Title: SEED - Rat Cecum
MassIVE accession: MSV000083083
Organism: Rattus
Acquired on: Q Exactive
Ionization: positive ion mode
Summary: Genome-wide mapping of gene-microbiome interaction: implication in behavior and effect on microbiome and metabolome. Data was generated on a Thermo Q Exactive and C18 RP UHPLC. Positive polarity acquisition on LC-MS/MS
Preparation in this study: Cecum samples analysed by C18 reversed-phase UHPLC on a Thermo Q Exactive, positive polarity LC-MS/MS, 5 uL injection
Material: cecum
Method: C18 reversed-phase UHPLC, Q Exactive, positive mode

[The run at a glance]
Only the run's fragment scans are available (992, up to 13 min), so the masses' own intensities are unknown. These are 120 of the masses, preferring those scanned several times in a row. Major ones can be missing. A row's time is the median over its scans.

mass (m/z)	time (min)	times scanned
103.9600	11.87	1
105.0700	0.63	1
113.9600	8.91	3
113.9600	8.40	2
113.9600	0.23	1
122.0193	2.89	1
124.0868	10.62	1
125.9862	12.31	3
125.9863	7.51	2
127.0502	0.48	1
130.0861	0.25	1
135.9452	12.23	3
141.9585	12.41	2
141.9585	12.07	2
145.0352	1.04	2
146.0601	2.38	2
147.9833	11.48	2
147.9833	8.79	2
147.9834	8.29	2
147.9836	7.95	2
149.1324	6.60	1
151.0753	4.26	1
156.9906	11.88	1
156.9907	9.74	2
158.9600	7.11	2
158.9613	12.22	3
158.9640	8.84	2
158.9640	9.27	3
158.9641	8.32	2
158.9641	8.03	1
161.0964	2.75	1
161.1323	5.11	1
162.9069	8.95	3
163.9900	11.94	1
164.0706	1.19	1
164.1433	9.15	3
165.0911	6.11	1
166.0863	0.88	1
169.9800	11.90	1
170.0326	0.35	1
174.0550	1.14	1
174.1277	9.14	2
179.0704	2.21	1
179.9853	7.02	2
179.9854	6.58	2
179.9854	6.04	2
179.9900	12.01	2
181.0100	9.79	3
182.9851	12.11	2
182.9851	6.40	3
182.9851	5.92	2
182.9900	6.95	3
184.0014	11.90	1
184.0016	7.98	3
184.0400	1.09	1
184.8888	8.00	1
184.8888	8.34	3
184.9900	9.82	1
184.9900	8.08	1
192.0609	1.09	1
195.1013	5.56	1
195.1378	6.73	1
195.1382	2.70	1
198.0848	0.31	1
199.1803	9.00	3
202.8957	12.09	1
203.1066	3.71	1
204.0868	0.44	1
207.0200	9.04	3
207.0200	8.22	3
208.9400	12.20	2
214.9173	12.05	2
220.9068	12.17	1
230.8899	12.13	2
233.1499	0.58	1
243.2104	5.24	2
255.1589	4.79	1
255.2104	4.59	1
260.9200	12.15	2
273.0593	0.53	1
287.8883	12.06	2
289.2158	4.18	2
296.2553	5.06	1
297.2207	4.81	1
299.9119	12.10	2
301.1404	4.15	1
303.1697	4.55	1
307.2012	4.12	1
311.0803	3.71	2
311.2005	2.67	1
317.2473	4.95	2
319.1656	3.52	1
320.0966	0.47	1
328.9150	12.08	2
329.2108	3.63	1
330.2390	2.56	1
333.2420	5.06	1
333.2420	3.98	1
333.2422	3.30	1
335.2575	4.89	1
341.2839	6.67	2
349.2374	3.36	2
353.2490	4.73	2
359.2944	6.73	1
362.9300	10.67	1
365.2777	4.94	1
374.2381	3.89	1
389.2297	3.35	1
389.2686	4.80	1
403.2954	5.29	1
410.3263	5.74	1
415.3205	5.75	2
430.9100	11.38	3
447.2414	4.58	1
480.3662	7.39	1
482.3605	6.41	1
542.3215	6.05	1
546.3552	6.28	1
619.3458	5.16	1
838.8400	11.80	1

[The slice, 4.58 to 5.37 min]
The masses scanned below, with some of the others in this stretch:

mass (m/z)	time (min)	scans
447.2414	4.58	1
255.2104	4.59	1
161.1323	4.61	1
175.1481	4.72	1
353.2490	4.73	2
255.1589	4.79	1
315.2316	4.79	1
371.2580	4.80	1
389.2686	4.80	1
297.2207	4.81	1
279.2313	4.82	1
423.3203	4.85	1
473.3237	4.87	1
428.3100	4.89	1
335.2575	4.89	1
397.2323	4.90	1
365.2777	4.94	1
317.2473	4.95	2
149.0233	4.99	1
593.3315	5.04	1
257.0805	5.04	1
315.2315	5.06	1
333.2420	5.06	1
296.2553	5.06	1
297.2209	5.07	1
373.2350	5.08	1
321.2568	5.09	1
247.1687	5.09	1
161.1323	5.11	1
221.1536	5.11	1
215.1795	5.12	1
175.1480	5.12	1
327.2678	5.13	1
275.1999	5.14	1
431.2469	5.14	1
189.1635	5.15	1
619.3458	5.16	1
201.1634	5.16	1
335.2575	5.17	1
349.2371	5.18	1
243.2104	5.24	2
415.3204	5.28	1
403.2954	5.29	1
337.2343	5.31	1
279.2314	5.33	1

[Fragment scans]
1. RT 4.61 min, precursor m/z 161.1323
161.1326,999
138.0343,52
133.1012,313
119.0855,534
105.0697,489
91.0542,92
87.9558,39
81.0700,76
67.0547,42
Composition C12H17+; not identified further. May be an in-source fragment.
Annotated peaks:
  161.1326 = C12H17+ precursor
  133.1012 = C10H13+ (C2H4 lost)
  119.0855 = C9H11+ (C3H6 lost)
  105.0697 = C8H9+ (C4H8 lost)
  91.0542 = C7H7+ (C5H10 lost)
  81.0700 = C6H9+ (C6H8 lost)
  67.0547 = C5H7+ (C7H10 lost)

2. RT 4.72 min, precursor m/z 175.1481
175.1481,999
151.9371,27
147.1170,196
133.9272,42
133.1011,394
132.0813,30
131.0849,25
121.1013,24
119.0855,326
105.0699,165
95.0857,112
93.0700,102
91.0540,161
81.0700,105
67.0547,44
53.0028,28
Composition C13H19+; not identified further.
Possible structures for C13H20O [M+H-H2O]+ (probability):
  2,5,5-trimethyl-1,3,6,7-tetrahydronaphthalen-2-ol, CC1(O)CC=C2C(=CCCC2(C)C)C1 (0.12)
  CC1=CC2=CC(O)CC(C)(C)C2CC1 (in silico) (0.03)
  not listed (0.85)
Annotated peaks:
  175.1481 = C13H19+ precursor
  147.1170 = C11H15+ (C2H4 lost)
  133.1011 = C10H13+ (C3H6 lost)
  131.0849 = C10H11+ (C3H8 lost)
  121.1013 = C9H13+ (C4H6 lost)
  119.0855 = C9H11+ (C4H8 lost)
  105.0699 = C8H9+ (C5H10 lost)
  95.0857 = C7H11+ (C6H8 lost)
  93.0700 = C7H9+ (C6H10 lost)
  91.0540 = C7H7+ (C6H12 lost)
  81.0700 = C6H9+ (C7H10 lost)
  67.0547 = C5H7+

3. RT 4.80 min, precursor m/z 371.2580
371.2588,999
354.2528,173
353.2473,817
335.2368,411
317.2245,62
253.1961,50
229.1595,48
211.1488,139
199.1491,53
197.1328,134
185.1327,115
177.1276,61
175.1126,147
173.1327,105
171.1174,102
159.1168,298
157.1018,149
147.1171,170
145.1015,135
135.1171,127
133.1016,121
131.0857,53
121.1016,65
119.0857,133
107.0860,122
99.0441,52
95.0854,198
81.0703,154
Composition C24H35O3+; not identified further. Class: Steroids and steroid derivatives.
Annotated peaks:
  371.2588 = C24H35O3+ precursor
  353.2473 = C24H33O2+ (H2O lost)
  335.2368 = C24H31O+ (2 H2O lost)
  229.1595 = C16H21O+
  211.1488 = C16H19+
  199.1491 = C15H19+
  197.1328 = C15H17+
  185.1327 = C14H17+
  177.1276 = C12H17O+
  175.1126 = C12H15O+
  173.1327 = C13H17+
  171.1174 = C13H15+
  159.1168 = C12H15+
  157.1018 = C12H13+
  147.1171 = C11H15+
  145.1015 = C11H13+
  135.1171 = C10H15+
  133.1016 = C10H13+
  131.0857 = C10H11+
  121.1016 = C9H13+
  119.0857 = C9H11+
  107.0860 = C8H11+
  99.0441 = C5H7O2+
  95.0854 = C7H11+
  81.0703 = C6H9+

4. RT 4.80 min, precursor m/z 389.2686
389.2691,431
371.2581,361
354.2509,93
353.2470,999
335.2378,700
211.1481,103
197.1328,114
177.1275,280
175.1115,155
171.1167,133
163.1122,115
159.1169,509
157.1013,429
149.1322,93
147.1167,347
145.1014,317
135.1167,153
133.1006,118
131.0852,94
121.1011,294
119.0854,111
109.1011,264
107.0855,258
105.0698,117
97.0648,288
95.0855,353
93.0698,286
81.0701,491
Composition C24H37O4+; not identified further.
Annotated peaks:
  389.2691 = C24H37O4+ precursor
  371.2581 = C24H35O3+ (H2O lost)
  353.2470 = C24H33O2+ (2 H2O lost)
  335.2378 = C24H31O+ (3 H2O lost)
  211.1481 = C16H19+
  197.1328 = C15H17+
  177.1275 = C12H17O+
  175.1115 = C12H15O+
  171.1167 = C13H15+
  163.1122 = C11H15O+
  159.1169 = C12H15+
  157.1013 = C12H13+
  149.1322 = C11H17+
  147.1167 = C11H15+
  145.1014 = C11H13+
  135.1167 = C10H15+
  133.1006 = C10H13+
  131.0852 = C10H11+
  121.1011 = C9H13+
  119.0854 = C9H11+
  109.1011 = C8H13+
  107.0855 = C8H11+
  105.0698 = C8H9+
  97.0648 = C6H9O+
  95.0855 = C7H11+
  93.0698 = C7H9+
  81.0701 = C6H9+

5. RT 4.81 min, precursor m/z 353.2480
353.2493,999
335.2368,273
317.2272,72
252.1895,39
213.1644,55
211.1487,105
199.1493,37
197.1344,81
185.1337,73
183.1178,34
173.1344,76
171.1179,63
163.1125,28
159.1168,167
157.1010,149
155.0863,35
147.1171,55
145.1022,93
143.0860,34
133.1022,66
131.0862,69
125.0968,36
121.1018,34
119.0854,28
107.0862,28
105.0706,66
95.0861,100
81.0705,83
Composition C24H33O2+; not identified further. May be an in-source fragment.
Annotated peaks:
  353.2493 = C24H33O2+ precursor
  335.2368 = C24H31O+ (H2O lost)
  317.2272 = C24H29+ (2 H2O lost)
  213.1644 = C16H21+
  211.1487 = C16H19+
  183.1178 = C14H15+
  163.1125 = C11H15O+
  159.1168 = C12H15+
  157.1010 = C12H13+
  155.0863 = C12H11+
  147.1171 = C11H15+
  143.0860 = C11H11+
  131.0862 = C10H11+
  125.0968 = C8H13O+
  121.1018 = C9H13+
  119.0854 = C9H11+
  107.0862 = C8H11+
  105.0706 = C8H9+
  95.0861 = C7H11+
  81.0705 = C6H9+

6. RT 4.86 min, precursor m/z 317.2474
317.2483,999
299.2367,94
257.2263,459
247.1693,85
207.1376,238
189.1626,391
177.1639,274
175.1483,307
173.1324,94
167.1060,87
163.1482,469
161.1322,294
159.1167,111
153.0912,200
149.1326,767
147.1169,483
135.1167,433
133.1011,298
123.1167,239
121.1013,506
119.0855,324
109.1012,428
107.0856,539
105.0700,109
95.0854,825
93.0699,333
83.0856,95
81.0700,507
Composition C21H33O2+; not identified further.
Annotated peaks:
  317.2483 = C21H33O2+ precursor
  299.2367 = C21H31O+ (H2O lost)
  257.2263 = C19H29+ (C2H4O2 lost)
  247.1693 = C16H23O2+ (C5H10 lost)
  207.1376 = C13H19O2+
  177.1639 = C13H21+
  175.1483 = C13H19+
  173.1324 = C13H17+
  167.1060 = C10H15O2+
  163.1482 = C12H19+
  161.1322 = C12H17+
  159.1167 = C12H15+
  153.0912 = C9H13O2+
  149.1326 = C11H17+
  147.1169 = C11H15+
  135.1167 = C10H15+
  133.1011 = C10H13+
  123.1167 = C9H15+
  121.1013 = C9H13+
  119.0855 = C9H11+
  109.1012 = C8H13+
  107.0856 = C8H11+
  105.0700 = C8H9+
  95.0854 = C7H11+
  93.0699 = C7H9+
  83.0856 = C6H11+
  81.0700 = C6H9+

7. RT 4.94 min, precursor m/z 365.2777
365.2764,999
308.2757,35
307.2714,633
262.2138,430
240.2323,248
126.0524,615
[M+Na]+ of C19H38N2O3: Lauramidopropyl betaine, CCCCCCCCCCCC(=O)NCCC[N+](C)(C)CC(=O)[O-], or an isomer much like it.
Annotated peaks:
  365.2764 = C19H38N2NaO3+ precursor
  307.2714 = C17H36N2NaO+ (C2H2O2 lost)
  262.2138 = C15H29NNaO+
  240.2323 = C15H30NO+
  126.0524 = C4H9NNaO2+

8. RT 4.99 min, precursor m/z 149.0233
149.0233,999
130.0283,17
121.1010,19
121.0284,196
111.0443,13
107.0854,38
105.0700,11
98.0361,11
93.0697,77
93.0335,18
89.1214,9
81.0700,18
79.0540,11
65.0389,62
Composition C8H5O3+; not identified further.
Annotated peaks:
  149.0233 = C8H5O3+ precursor
  121.0284 = C7H5O2+ (CO lost)
  93.0335 = C6H5O+ (C2O2 lost)
  65.0389 = C5H5+ (C3O3 lost)

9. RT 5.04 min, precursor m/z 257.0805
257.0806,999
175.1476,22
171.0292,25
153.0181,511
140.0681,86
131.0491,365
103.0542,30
Likely formula C15H12O4 ([M+H]+, ion C15H13O4+).
Possible structures for C15H12O4 [M+H]+ (probability):
  O=C1CC(=C2C=CCC=C2)Oc2cc(O)cc(O)c21 (in silico) (0.12)
  O=C1C=C(O)CC(=O)C1=C(O)C=Cc1ccccc1 (in silico) (0.08)
  not listed (0.80)
Annotated peaks:
  257.0806 = C15H13O4+ precursor
  153.0181 = C7H5O4+
  131.0491 = C9H7O+
  103.0542 = C8H7+

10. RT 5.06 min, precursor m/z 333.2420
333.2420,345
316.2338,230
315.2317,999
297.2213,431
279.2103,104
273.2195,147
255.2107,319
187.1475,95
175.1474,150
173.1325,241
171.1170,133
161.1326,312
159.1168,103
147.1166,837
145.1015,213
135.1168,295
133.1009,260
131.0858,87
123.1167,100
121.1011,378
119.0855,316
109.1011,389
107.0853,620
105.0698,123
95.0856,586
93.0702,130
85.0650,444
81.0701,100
Likely formula C21H32O3 ([M+H]+, ion C21H33O3+).
Possible structures for C21H32O3 [M+H]+ (probability):
  Alfaxalone, CC(=O)C1CCC2C3CCC4CC(O)CCC4(C)C3C(=O)CC12C (0.24)
  CC(=O)C1CCC2C3CCC4CCC(O)CC4(C)C3C(=O)CC12C (0.06)
  CC(=O)C1CCC2C3CCC4CCCC(O)C4(C)C3C(=O)CC12C (0.05)
  CC(=O)C1CCC2C3CCC4CC(O)C(=O)CC4(C)C3CCC12C (0.05)
  CC(=O)C1CCC2(C)C(CCC3C4CCC(=O)OC4(C)CCC32)C1 (in silico) (0.03)
  not listed (0.57)
Annotated peaks:
  333.2420 = C21H33O3+ precursor
  315.2317 = C21H31O2+ (H2O lost)
  297.2213 = C21H29O+ (2 H2O lost)
  279.2103 = C21H27+ (3 H2O lost)
  255.2107 = C19H27+ (C2H6O3 lost)
  187.1475 = C14H19+
  175.1474 = C13H19+
  173.1325 = C13H17+
  171.1170 = C13H15+
  161.1326 = C12H17+
  159.1168 = C12H15+
  147.1166 = C11H15+
  145.1015 = C11H13+
  135.1168 = C10H15+
  133.1009 = C10H13+
  131.0858 = C10H11+
  123.1167 = C9H15+
  121.1011 = C9H13+
  119.0855 = C9H11+
  109.1011 = C8H13+
  107.0853 = C8H11+
  105.0698 = C8H9+
  95.0856 = C7H11+
  93.0702 = C7H9+
  85.0650 = C5H9O+
  81.0701 = C6H9+

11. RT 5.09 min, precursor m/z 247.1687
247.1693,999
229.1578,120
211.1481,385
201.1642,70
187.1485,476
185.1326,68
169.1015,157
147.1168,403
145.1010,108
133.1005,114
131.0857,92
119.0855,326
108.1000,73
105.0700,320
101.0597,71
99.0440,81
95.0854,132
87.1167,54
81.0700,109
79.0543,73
Composition C16H23O2+; not identified further.
Annotated peaks:
  247.1693 = C16H23O2+ precursor
  229.1578 = C16H21O+ (H2O lost)
  211.1481 = C16H19+ (2 H2O lost)
  201.1642 = C15H21+ (CH2O2 lost)
  187.1485 = C14H19+ (C2H4O2 lost)
  185.1326 = C14H17+ (C2H6O2 lost)
  169.1015 = C13H13+
  147.1168 = C11H15+
  145.1010 = C11H13+
  133.1005 = C10H13+
  131.0857 = C10H11+
  119.0855 = C9H11+
  105.0700 = C8H9+
  101.0597 = C5H9O2+
  99.0440 = C5H7O2+
  95.0854 = C7H11+
  87.1167 = C6H15+
  81.0700 = C6H9+
  79.0543 = C6H7+

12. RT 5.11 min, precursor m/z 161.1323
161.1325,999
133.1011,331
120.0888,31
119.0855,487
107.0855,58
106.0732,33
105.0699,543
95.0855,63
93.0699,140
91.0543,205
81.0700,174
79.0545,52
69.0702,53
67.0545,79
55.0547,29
Composition C12H17+; not identified further.
Annotated peaks:
  161.1325 = C12H17+ precursor
  133.1011 = C10H13+ (C2H4 lost)
  119.0855 = C9H11+ (C3H6 lost)
  107.0855 = C8H11+ (C4H6 lost)
  105.0699 = C8H9+ (C4H8 lost)
  95.0855 = C7H11+ (C5H6 lost)
  93.0699 = C7H9+ (C5H8 lost)
  91.0543 = C7H7+ (C5H10 lost)
  81.0700 = C6H9+ (C6H8 lost)
  79.0545 = C6H7+ (C6H10 lost)
  69.0702 = C5H9+ (C7H8 lost)
  67.0545 = C5H7+ (C7H10 lost)
  55.0547 = C4H7+

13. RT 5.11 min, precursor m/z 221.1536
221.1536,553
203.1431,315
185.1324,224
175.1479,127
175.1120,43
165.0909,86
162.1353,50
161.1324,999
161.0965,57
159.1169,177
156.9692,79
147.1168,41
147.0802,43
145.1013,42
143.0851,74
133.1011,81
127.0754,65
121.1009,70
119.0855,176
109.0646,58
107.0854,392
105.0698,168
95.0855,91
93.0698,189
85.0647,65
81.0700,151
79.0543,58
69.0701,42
Likely formula C14H20O2 ([M+H]+, ion C14H21O2+).
Annotated peaks:
  221.1536 = C14H21O2+ precursor
  203.1431 = C14H19O+ (H2O lost)
  185.1324 = C14H17+ (2 H2O lost)
  175.1479 = C13H19+ (CH2O2 lost)
  175.1120 = C12H15O+ (C2H6O lost)
  165.0909 = C10H13O2+ (C4H8 lost)
  161.1324 = C12H17+ (C2H4O2 lost)
  161.0965 = C11H13O+ (C3H8O lost)
  159.1169 = C12H15+ (C2H6O2 lost)
  147.1168 = C11H15+ (C3H6O2 lost)
  147.0802 = C10H11O+ (C4H10O lost)
  145.1013 = C11H13+ (C3H8O2 lost)
  143.0851 = C11H11+
  133.1011 = C10H13+ (C4H8O2 lost)
  127.0754 = C7H11O2+ (C7H10 lost)
  121.1009 = C9H13+
  119.0855 = C9H11+
  109.0646 = C7H9O+
  107.0854 = C8H11+
  105.0698 = C8H9+
  95.0855 = C7H11+
  93.0698 = C7H9+
  85.0647 = C5H9O+
  81.0700 = C6H9+
  79.0543 = C6H7+
  69.0701 = C5H9+

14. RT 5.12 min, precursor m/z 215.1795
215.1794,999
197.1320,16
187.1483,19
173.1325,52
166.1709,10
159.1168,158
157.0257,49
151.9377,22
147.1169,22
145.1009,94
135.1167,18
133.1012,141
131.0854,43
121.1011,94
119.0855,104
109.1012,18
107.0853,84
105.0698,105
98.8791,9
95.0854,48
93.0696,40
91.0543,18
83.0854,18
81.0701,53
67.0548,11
Composition C16H23+; not identified further.
Annotated peaks:
  215.1794 = C16H23+ precursor
  187.1483 = C14H19+ (C2H4 lost)
  173.1325 = C13H17+ (C3H6 lost)
  159.1168 = C12H15+ (C4H8 lost)
  147.1169 = C11H15+ (C5H8 lost)
  145.1009 = C11H13+ (C5H10 lost)
  135.1167 = C10H15+ (C6H8 lost)
  133.1012 = C10H13+ (C6H10 lost)
  131.0854 = C10H11+ (C6H12 lost)
  121.1011 = C9H13+ (C7H10 lost)
  119.0855 = C9H11+ (C7H12 lost)
  109.1012 = C8H13+
  107.0853 = C8H11+
  105.0698 = C8H9+
  95.0854 = C7H11+
  93.0696 = C7H9+
  91.0543 = C7H7+
  83.0854 = C6H11+
  81.0701 = C6H9+
  67.0548 = C5H7+

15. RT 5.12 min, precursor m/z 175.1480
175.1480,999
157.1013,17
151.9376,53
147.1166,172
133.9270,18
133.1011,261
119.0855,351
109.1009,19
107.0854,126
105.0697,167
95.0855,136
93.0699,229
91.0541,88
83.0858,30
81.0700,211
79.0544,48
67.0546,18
Composition C13H19+; not identified further.
Annotated peaks:
  175.1480 = C13H19+ precursor
  147.1166 = C11H15+ (C2H4 lost)
  133.1011 = C10H13+ (C3H6 lost)
  119.0855 = C9H11+ (C4H8 lost)
  109.1009 = C8H13+ (C5H6 lost)
  107.0854 = C8H11+ (C5H8 lost)
  105.0697 = C8H9+ (C5H10 lost)
  95.0855 = C7H11+ (C6H8 lost)
  93.0699 = C7H9+ (C6H10 lost)
  91.0541 = C7H7+ (C6H12 lost)
  83.0858 = C6H11+ (C7H8 lost)
  81.0700 = C6H9+ (C7H10 lost)
  79.0544 = C6H7+ (C7H12 lost)
  67.0546 = C5H7+

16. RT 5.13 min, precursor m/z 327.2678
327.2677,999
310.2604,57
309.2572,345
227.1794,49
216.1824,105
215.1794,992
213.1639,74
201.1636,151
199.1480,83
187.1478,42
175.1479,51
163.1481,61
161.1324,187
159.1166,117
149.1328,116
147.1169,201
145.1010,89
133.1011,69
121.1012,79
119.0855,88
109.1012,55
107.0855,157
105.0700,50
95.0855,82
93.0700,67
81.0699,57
Composition C23H35O+; not identified further.
Possible structures for C23H34O [M+H]+ (probability):
  C=C1C=CCC23CCC4C(CCC5CC(O)CCC54C)C2CCC13 (0.07)
  C#CC(C)C1CCC2C3CC=C4CC(O)CCC4(C)C3CCC12C (0.06)
  CC1CC(O)CC2CCC3=C4CCC5CCCCC5C4=CCC3C12 (0.03)
  not listed (0.84)
Annotated peaks:
  327.2677 = C23H35O+ precursor
  309.2572 = C23H33+ (H2O lost)
  227.1794 = C17H23+
  215.1794 = C16H23+
  213.1639 = C16H21+
  201.1636 = C15H21+
  199.1480 = C15H19+
  187.1478 = C14H19+
  175.1479 = C13H19+
  163.1481 = C12H19+
  161.1324 = C12H17+
  159.1166 = C12H15+
  149.1328 = C11H17+
  147.1169 = C11H15+
  145.1010 = C11H13+
  133.1011 = C10H13+
  121.1012 = C9H13+
  119.0855 = C9H11+
  109.1012 = C8H13+
  107.0855 = C8H11+
  105.0700 = C8H9+
  95.0855 = C7H11+
  93.0700 = C7H9+
  81.0699 = C6H9+

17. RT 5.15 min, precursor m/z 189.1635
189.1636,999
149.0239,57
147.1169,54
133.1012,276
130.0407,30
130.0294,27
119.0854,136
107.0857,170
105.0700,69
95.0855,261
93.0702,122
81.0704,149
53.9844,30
Composition C14H21+; not identified further.
Annotated peaks:
  189.1636 = C14H21+ precursor
  147.1169 = C11H15+ (C3H6 lost)
  133.1012 = C10H13+ (C4H8 lost)
  119.0854 = C9H11+ (C5H10 lost)
  107.0857 = C8H11+ (C6H10 lost)
  105.0700 = C8H9+ (C6H12 lost)
  95.0855 = C7H11+ (C7H10 lost)
  93.0702 = C7H9+ (C7H12 lost)
  81.0704 = C6H9+

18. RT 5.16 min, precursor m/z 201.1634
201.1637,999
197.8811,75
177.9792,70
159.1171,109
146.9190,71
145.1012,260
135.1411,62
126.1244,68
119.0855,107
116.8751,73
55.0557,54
Ion formula probably C15H21+.
Annotated peaks:
  201.1637 = C15H21+ precursor
  159.1171 = C12H15+ (C3H6 lost)
  145.1012 = C11H13+ (C4H8 lost)
  119.0855 = C9H11+ (C6H10 lost)

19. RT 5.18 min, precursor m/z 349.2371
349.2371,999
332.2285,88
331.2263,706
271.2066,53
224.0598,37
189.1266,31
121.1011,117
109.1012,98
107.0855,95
Likely formula C21H32O4 ([M+H]+, ion C21H33O4+). Class: Prenol lipids.
Possible structures for C21H32O4 [M+H]+ (probability):
  Alfadolone, CC12CC(=O)C3C(CCC4CC(O)CCC43C)C1CCC2C(=O)CO (0.41)
  CC(=O)C1(O)CCC2C3CCC4CC(O)CCC4(C)C3C(=O)CC21C (0.06)
  not listed (0.53)
Annotated peaks:
  349.2371 = C21H33O4+ precursor
  331.2263 = C21H31O3+ (H2O lost)
  271.2066 = C19H27O+ (C2H6O3 lost)
  189.1266 = C13H17O+
  121.1011 = C9H13+
  109.1012 = C8H13+
  107.0855 = C8H11+

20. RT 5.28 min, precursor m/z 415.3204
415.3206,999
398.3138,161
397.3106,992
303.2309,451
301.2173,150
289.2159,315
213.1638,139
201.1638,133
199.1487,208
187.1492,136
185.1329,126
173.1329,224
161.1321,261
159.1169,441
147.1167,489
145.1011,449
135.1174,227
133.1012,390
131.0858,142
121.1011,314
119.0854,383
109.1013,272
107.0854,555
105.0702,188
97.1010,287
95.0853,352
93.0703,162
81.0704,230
Composition C27H43O3+; not identified further.
Annotated peaks:
  415.3206 = C27H43O3+ precursor
  397.3106 = C27H41O2+ (H2O lost)
  303.2309 = C20H31O2+
  289.2159 = C19H29O2+
  213.1638 = C16H21+
  201.1638 = C15H21+
  199.1487 = C15H19+
  185.1329 = C14H17+
  173.1329 = C13H17+
  161.1321 = C12H17+
  159.1169 = C12H15+
  147.1167 = C11H15+
  145.1011 = C11H13+
  135.1174 = C10H15+
  133.1012 = C10H13+
  131.0858 = C10H11+
  121.1011 = C9H13+
  119.0854 = C9H11+
  109.1013 = C8H13+
  107.0854 = C8H11+
  105.0702 = C8H9+
  97.1010 = C7H13+
  95.0853 = C7H11+
  93.0703 = C7H9+
  81.0704 = C6H9+

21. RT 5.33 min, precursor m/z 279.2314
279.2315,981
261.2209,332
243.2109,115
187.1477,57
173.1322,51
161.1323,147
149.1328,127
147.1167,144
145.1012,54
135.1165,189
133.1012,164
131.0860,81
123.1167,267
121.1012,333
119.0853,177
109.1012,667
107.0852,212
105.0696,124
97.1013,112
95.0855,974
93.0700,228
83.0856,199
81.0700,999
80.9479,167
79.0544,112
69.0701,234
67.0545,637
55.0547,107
Composition C18H31O2+; not identified further.
Annotated peaks:
  279.2315 = C18H31O2+ precursor
  261.2209 = C18H29O+ (H2O lost)
  243.2109 = C18H27+ (2 H2O lost)
  161.1323 = C12H17+
  149.1328 = C11H17+
  147.1167 = C11H15+
  145.1012 = C11H13+
  135.1165 = C10H15+
  133.1012 = C10H13+
  131.0860 = C10H11+
  123.1167 = C9H15+
  121.1012 = C9H13+
  119.0853 = C9H11+
  109.1012 = C8H13+
  107.0852 = C8H11+
  105.0696 = C8H9+
  97.1013 = C7H13+
  95.0855 = C7H11+
  93.0700 = C7H9+
  83.0856 = C6H11+
  81.0700 = C6H9+
  79.0544 = C6H7+
  69.0701 = C5H9+
  67.0545 = C5H7+
  55.0547 = C4H7+

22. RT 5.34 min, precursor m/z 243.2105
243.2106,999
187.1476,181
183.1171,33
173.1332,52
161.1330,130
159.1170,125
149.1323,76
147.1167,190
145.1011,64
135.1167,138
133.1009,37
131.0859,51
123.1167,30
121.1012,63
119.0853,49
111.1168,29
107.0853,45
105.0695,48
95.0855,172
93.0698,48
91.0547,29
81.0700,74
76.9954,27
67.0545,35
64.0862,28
Composition C18H27+; not identified further.
Annotated peaks:
  243.2106 = C18H27+ precursor
  187.1476 = C14H19+ (C4H8 lost)
  173.1332 = C13H17+ (C5H10 lost)
  161.1330 = C12H17+ (C6H10 lost)
  159.1170 = C12H15+ (C6H12 lost)
  149.1323 = C11H17+ (C7H10 lost)
  147.1167 = C11H15+ (C7H12 lost)
  145.1011 = C11H13+ (C7H14 lost)
  135.1167 = C10H15+
  133.1009 = C10H13+
  131.0859 = C10H11+
  123.1167 = C9H15+
  121.1012 = C9H13+
  119.0853 = C9H11+
  111.1168 = C8H15+
  107.0853 = C8H11+
  105.0695 = C8H9+
  95.0855 = C7H11+
  93.0698 = C7H9+
  91.0547 = C7H7+
  81.0700 = C6H9+
  67.0545 = C5H7+

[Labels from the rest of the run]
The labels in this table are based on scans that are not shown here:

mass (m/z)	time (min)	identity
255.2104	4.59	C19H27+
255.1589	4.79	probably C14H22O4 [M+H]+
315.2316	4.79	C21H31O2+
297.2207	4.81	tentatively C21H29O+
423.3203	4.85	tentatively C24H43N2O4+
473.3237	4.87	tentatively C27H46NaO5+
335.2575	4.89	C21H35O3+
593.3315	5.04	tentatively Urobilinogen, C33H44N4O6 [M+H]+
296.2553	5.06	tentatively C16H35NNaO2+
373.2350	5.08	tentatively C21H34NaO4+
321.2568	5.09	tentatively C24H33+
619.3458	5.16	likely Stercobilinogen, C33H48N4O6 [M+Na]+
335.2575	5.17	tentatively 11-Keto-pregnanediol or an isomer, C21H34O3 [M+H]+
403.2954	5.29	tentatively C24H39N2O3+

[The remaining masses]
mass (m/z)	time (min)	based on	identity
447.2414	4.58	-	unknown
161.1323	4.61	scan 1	C12H17+
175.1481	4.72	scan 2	C13H19+
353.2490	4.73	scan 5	C24H33O2+
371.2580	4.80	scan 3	C24H35O3+
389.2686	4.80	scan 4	C24H37O4+
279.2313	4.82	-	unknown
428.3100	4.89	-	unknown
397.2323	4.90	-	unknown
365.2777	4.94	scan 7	Lauramidopropyl betaine or an isomer, C19H38N2O3 [M+Na]+, usually a lab contaminant
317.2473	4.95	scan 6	C21H33O2+
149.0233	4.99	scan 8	C8H5O3+
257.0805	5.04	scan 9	probably C15H12O4 [M+H]+
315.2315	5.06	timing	probably [M+H-H2O]+ of the molecule that gives 333.2420 (C21H32O3)
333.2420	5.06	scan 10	probably C21H32O3 [M+H]+
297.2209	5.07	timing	probably [M+H-2H2O]+ of the molecule that gives 333.2420 (C21H32O3)
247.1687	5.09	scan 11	C16H23O2+
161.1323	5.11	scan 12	C12H17+
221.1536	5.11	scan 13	probably C14H20O2 [M+H]+
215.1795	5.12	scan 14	C16H23+
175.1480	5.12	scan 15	C13H19+
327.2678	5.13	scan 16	C23H35O+
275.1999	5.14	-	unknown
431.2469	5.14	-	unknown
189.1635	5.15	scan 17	C14H21+
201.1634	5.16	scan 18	tentatively C15H21+
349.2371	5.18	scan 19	probably C21H32O4 [M+H]+
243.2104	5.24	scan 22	C18H27+
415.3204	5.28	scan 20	C27H43O3+
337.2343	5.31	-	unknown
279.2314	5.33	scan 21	C18H31O2+

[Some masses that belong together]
- At 5.06 min, 3 masses probably come from one molecule, C21H32O3: 333.2420 [M+H]+, 315.2315 [M+H-H2O]+ and 297.2209 [M+H-2H2O]+.